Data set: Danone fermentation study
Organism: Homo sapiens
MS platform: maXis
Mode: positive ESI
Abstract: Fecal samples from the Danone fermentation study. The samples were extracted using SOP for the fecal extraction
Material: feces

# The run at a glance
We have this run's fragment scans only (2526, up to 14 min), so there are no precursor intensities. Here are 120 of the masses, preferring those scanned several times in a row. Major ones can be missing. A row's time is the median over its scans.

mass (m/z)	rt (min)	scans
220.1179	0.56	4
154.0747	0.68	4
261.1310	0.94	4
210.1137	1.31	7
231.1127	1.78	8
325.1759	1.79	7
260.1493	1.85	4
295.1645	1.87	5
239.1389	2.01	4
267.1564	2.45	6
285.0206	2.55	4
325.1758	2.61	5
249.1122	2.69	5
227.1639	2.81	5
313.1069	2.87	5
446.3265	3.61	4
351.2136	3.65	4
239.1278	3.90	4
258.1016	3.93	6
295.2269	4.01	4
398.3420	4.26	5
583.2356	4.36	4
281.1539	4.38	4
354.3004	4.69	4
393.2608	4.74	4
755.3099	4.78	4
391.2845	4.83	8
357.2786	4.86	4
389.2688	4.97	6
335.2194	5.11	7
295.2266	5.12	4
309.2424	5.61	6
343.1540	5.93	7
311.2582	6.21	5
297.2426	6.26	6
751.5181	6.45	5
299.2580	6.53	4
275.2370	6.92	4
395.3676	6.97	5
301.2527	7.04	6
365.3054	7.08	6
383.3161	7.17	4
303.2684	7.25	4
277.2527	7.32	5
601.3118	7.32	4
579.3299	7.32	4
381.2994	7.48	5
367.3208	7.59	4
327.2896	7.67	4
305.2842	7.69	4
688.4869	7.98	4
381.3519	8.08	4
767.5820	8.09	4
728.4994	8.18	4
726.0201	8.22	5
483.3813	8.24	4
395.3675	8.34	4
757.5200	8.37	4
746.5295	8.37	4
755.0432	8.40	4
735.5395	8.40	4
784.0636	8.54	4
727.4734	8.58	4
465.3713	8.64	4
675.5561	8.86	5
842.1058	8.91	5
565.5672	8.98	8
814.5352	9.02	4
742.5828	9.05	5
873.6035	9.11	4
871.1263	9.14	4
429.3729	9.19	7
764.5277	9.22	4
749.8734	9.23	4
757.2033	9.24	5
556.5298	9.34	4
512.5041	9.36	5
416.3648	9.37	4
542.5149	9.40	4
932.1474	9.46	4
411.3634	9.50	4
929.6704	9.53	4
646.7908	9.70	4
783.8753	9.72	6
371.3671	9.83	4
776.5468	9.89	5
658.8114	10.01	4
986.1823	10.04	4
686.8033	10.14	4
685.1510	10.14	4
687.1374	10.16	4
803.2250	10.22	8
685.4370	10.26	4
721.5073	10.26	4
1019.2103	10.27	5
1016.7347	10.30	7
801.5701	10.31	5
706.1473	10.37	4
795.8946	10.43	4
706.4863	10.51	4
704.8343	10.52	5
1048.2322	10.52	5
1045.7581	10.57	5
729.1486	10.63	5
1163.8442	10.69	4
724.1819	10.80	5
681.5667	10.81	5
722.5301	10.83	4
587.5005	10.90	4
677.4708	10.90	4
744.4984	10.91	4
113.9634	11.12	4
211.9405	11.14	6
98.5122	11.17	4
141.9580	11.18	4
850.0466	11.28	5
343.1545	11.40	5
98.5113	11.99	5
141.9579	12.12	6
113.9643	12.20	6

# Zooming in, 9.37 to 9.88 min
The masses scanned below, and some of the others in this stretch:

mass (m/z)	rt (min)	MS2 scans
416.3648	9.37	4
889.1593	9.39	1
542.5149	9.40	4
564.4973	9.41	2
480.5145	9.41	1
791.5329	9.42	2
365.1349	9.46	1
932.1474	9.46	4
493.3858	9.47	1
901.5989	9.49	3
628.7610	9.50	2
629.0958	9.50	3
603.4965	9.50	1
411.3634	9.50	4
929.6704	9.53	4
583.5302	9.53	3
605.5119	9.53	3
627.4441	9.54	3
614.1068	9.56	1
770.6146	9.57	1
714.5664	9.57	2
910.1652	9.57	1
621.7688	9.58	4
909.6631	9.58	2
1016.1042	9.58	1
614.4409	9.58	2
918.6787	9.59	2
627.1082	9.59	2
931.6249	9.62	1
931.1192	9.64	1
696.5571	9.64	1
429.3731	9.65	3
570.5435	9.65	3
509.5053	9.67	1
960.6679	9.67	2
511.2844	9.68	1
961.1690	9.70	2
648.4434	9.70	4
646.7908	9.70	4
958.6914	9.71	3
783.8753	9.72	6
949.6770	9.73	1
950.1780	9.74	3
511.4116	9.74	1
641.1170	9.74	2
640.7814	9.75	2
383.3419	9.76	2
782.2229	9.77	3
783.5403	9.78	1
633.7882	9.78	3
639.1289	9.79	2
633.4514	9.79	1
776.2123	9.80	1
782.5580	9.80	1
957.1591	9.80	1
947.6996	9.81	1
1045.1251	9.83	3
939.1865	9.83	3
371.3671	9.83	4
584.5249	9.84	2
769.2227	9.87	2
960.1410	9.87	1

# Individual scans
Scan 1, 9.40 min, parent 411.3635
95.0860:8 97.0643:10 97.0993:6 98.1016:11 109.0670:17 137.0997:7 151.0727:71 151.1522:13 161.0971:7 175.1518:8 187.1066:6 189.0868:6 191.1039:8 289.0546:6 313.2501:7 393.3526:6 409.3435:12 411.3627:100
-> Ion formula probably C29H47O+. This scan alone may not settle the call.

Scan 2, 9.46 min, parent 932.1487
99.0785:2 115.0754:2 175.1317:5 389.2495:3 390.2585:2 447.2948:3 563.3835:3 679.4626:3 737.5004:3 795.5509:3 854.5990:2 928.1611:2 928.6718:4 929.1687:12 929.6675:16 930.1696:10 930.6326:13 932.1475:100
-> Small ions: 115.0754 C6H11O2+. Formula: undetermined. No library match.

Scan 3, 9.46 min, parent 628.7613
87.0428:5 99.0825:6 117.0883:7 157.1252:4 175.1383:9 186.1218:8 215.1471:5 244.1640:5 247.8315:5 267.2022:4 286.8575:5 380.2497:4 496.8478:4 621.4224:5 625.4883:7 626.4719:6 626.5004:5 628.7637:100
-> Likely inorganic or metal-containing ion. This scan alone may not settle the call.

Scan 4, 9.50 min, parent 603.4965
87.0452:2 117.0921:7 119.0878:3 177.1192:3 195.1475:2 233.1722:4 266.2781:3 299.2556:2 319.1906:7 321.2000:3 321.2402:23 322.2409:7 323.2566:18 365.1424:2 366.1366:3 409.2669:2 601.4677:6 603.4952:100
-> Composition C36H68NaO5+; not identified further. This scan alone may not settle the call.

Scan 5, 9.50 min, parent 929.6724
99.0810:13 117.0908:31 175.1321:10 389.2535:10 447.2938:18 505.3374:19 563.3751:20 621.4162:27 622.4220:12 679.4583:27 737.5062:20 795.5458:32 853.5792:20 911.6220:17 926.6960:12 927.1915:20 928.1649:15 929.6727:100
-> Small ions: 99.0810 C6H11O+. Formula: undetermined. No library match.

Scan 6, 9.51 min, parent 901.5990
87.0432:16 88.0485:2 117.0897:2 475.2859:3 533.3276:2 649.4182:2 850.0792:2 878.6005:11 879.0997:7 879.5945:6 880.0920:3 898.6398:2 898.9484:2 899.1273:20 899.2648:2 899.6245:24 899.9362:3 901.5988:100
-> Small ions: 87.0432 C4H7O2+. Formula: undetermined. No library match.

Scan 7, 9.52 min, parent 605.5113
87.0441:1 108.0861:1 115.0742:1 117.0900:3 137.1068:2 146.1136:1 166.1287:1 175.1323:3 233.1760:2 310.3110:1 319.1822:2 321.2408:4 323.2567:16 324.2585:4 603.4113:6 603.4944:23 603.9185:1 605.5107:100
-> Ion formula probably C36H70NaO5+.

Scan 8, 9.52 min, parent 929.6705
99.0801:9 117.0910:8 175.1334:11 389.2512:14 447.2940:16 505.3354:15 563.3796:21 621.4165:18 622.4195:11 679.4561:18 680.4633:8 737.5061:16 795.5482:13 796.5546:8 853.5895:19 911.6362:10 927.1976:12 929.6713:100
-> Small ions: 117.0910 C6H13O2+. Formula: undetermined. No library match.

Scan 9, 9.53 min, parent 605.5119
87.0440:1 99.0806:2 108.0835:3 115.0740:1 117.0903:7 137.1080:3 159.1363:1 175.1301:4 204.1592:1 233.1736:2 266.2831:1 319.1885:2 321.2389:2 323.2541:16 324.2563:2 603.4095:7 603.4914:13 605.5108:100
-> Composition C36H70NaO5+; not identified further. Another ion of the same compound would help confirm this.

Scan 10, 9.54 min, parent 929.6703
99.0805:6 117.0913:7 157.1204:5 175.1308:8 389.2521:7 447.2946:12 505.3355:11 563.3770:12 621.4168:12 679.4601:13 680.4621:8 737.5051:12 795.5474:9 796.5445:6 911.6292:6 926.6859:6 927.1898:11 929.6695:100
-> Small ions: 117.0913 C6H13O2+, 99.0805 C6H11O+. Formula: undetermined. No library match.

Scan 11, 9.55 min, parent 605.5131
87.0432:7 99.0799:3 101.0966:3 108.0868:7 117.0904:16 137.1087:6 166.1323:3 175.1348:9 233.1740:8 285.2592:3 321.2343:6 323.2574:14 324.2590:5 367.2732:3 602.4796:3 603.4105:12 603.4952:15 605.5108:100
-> Composition C36H70NaO5+; not identified further. Another ion of the same compound would help confirm this.

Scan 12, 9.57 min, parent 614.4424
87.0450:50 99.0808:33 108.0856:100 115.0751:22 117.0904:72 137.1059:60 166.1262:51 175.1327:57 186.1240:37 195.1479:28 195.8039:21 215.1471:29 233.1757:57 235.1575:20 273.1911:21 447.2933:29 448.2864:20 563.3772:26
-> Small ions: 99.0808 C6H11O+. Formula: undetermined. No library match.

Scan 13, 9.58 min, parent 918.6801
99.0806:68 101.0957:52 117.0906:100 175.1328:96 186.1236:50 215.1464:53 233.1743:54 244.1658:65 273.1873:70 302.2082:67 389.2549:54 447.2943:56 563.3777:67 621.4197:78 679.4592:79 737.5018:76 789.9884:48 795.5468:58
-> Small ions: 99.0806 C6H11O+. Formula: undetermined. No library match.

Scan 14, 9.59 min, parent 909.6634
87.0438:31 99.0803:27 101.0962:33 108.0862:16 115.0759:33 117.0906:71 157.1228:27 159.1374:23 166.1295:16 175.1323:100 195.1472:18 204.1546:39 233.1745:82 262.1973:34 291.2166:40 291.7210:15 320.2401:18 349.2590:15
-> Small ions: 157.1228 C9H17O2+, 115.0759 C6H11O2+, 101.0962 C6H13O+, 87.0438 C4H7O2+. Formula: undetermined. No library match.

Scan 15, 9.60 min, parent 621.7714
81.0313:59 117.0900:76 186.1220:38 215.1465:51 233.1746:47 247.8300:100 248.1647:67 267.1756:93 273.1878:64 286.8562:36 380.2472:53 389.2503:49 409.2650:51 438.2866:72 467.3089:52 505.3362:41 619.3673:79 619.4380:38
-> Formula: undetermined. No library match.

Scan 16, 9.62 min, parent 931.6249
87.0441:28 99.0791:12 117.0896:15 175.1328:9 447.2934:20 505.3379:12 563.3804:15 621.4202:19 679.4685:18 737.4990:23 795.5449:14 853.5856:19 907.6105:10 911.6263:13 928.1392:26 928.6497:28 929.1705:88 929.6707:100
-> Ion formula probably C52H87N2O12+.

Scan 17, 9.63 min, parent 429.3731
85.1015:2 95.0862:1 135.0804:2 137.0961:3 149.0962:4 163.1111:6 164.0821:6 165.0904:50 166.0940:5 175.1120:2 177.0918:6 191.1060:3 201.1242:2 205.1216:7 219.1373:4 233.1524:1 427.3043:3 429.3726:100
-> C29H49O2+; most likely C29H48O2 as [M+H]+. No structure assigned. Likely class: Prenol lipids.
Annotated peaks: 429.3726 = C29H49O2+ (precursor); 219.1373 = C14H19O2+; 205.1216 = C13H17O2+; 191.1060 = C12H15O2+; 165.0904 = C10H13O2+; 164.0821 = C10H12O2+•; 163.1111 = C11H15O+; 149.0962 = C10H13O+; 137.0961 = C9H13O+; 85.1015 = C6H13+

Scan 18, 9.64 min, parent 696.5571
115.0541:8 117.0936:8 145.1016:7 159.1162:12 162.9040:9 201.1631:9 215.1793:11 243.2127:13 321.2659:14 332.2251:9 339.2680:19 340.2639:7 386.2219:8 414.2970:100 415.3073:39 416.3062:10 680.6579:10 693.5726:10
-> Ion formula probably C44H74NO5+. This scan alone may not settle the call.

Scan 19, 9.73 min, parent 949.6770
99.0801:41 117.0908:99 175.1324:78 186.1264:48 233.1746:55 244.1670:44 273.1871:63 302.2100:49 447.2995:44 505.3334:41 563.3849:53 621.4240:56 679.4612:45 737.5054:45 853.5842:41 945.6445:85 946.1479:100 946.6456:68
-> Small ions: 117.0908 C6H13O2+. Formula: undetermined. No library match.

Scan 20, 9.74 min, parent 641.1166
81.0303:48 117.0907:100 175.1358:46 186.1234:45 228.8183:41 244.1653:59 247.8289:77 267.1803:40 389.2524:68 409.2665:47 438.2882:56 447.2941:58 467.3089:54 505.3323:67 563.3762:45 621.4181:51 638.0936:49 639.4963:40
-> Ion formula probably C30H25O16+. This scan alone may not settle the call. Some main peaks are unassigned, so the spectrum may be mixed.

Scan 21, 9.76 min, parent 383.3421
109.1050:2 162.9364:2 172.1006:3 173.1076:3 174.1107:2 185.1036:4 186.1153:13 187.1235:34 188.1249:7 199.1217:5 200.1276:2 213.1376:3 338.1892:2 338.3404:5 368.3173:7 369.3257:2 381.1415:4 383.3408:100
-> Ion formula probably C26H43N2+. This scan alone may not settle the call.
Annotated peaks: 383.3408 = C26H43N2+ (precursor); 369.3257 = C25H41N2+ loss of CH2; 368.3173 = C25H40N2+•; 213.1376 = C14H17N2+; 199.1217 = C13H15N2+; 187.1235 = C12H15N2+; 186.1153 = C12H14N2+•; 173.1076 = C11H13N2+

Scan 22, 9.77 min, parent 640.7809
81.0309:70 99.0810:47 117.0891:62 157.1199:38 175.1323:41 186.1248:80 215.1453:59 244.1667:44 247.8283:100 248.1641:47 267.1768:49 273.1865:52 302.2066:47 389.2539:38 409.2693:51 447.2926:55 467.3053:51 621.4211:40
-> Small ions: 99.0810 C6H11O+. Formula: undetermined. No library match.

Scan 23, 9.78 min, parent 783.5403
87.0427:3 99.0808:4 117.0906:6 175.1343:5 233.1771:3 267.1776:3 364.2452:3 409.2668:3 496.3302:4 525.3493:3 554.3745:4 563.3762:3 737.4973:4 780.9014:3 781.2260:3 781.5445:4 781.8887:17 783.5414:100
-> Losses from the precursor: C2H6O to 737.4973. Small ions: 99.0808 C6H11O+. Formula: undetermined. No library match.

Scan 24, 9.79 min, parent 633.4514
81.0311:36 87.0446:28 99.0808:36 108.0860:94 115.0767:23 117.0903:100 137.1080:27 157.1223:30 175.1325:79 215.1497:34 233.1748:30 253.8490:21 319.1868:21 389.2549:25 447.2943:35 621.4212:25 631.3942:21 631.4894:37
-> Small ions: 157.1223 C9H17O2+, 99.0808 C6H11O+, 87.0446 C4H7O2+. Formula: undetermined. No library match.

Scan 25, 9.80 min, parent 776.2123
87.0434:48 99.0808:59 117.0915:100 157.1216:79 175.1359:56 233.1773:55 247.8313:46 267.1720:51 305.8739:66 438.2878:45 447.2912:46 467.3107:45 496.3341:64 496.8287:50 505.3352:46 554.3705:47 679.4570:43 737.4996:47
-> Small ions: 117.0915 C6H13O2+, 99.0808 C6H11O+, 87.0434 C4H7O2+. Formula: undetermined. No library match.

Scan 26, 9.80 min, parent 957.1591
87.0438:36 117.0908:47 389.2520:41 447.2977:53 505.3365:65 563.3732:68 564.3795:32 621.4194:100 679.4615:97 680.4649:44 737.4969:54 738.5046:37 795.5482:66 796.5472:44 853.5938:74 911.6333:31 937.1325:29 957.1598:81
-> Small ions: 117.0908 C6H13O2+, 87.0438 C4H7O2+. Formula: undetermined. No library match.

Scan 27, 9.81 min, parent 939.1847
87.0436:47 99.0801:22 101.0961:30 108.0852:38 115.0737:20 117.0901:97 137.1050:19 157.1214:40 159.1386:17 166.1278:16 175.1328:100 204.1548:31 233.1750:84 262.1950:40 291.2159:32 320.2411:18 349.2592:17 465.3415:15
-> Small ions: 159.1386 C9H19O2+, 101.0961 C6H13O+, 87.0436 C4H7O2+. Formula: undetermined. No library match.

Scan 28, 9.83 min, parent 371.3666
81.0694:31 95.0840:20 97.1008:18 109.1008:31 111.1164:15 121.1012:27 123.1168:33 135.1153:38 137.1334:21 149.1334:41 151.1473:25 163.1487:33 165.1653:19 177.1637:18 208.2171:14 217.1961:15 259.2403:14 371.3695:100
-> Small ions: 163.1487 C12H19+, 151.1473 C11H19+, 123.1168 C9H15+, 121.1012 C9H13+, 111.1164 C8H15+, 109.1008 C8H13+, 97.1008 C7H13+, 81.0694 C6H9+. Formula: undetermined. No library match.

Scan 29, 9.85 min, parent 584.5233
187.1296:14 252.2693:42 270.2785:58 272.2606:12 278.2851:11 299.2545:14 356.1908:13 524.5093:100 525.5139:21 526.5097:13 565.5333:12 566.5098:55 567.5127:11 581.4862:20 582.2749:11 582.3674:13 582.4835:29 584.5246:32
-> Ion formula probably C35H70NO5+.

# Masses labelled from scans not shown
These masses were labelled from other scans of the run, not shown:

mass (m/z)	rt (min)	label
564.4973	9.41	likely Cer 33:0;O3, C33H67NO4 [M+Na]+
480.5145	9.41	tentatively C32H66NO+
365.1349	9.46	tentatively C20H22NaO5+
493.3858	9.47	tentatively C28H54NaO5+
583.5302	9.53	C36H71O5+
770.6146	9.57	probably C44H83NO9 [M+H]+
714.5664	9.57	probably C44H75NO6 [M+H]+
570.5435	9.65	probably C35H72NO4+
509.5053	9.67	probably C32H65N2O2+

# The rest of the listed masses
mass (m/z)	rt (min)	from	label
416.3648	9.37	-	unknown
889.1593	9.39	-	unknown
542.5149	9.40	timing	probably [M+H]+ of the molecule that gives 564.4973 (likely Cer 33:0;O3)
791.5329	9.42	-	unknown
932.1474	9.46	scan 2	unknown
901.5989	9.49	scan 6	unknown
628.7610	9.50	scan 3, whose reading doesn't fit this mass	unknown
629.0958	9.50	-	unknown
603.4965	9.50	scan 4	probably C36H68NaO5+
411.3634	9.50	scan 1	tentatively C29H47O+
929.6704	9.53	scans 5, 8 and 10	unknown
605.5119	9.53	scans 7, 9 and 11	tentatively C36H70NaO5+
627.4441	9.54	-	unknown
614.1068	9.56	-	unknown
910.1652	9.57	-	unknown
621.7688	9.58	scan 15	unknown
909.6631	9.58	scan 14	unknown
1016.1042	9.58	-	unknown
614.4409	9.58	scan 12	unknown
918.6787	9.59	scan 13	unknown
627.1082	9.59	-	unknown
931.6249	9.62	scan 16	tentatively C52H87N2O12+
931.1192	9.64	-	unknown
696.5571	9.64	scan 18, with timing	probably [M+H-H2O]+ of the molecule that gives 714.5664 (C44H75NO6)
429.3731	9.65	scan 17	probably C29H48O2 [M+H]+
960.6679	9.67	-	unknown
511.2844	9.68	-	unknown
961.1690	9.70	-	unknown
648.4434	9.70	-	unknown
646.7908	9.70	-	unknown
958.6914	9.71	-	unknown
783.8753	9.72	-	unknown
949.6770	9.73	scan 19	unknown
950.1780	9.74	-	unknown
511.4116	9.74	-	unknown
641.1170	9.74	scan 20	tentatively C30H25O16+ (the spectrum may be mixed)
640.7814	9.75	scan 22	unknown
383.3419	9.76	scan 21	tentatively C26H43N2+
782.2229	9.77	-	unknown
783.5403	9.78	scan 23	unknown
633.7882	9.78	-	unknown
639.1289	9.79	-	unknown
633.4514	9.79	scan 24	unknown
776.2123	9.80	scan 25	unknown
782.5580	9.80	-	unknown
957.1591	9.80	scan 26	unknown
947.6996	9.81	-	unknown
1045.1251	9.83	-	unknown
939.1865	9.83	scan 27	unknown
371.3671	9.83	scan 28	unknown
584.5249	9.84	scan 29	tentatively C35H70NO5+
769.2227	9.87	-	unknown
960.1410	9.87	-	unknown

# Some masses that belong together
- At 9.41 min, 2 masses probably come from one molecule, likely Cer 33:0;O3 (C33H67NO4): 564.4973 [M+Na]+ and 542.5149 [M+H]+.
- At 9.57 min, 2 masses probably come from one molecule, C44H75NO6: 714.5664 [M+H]+ and 696.5571 [M+H-H2O]+.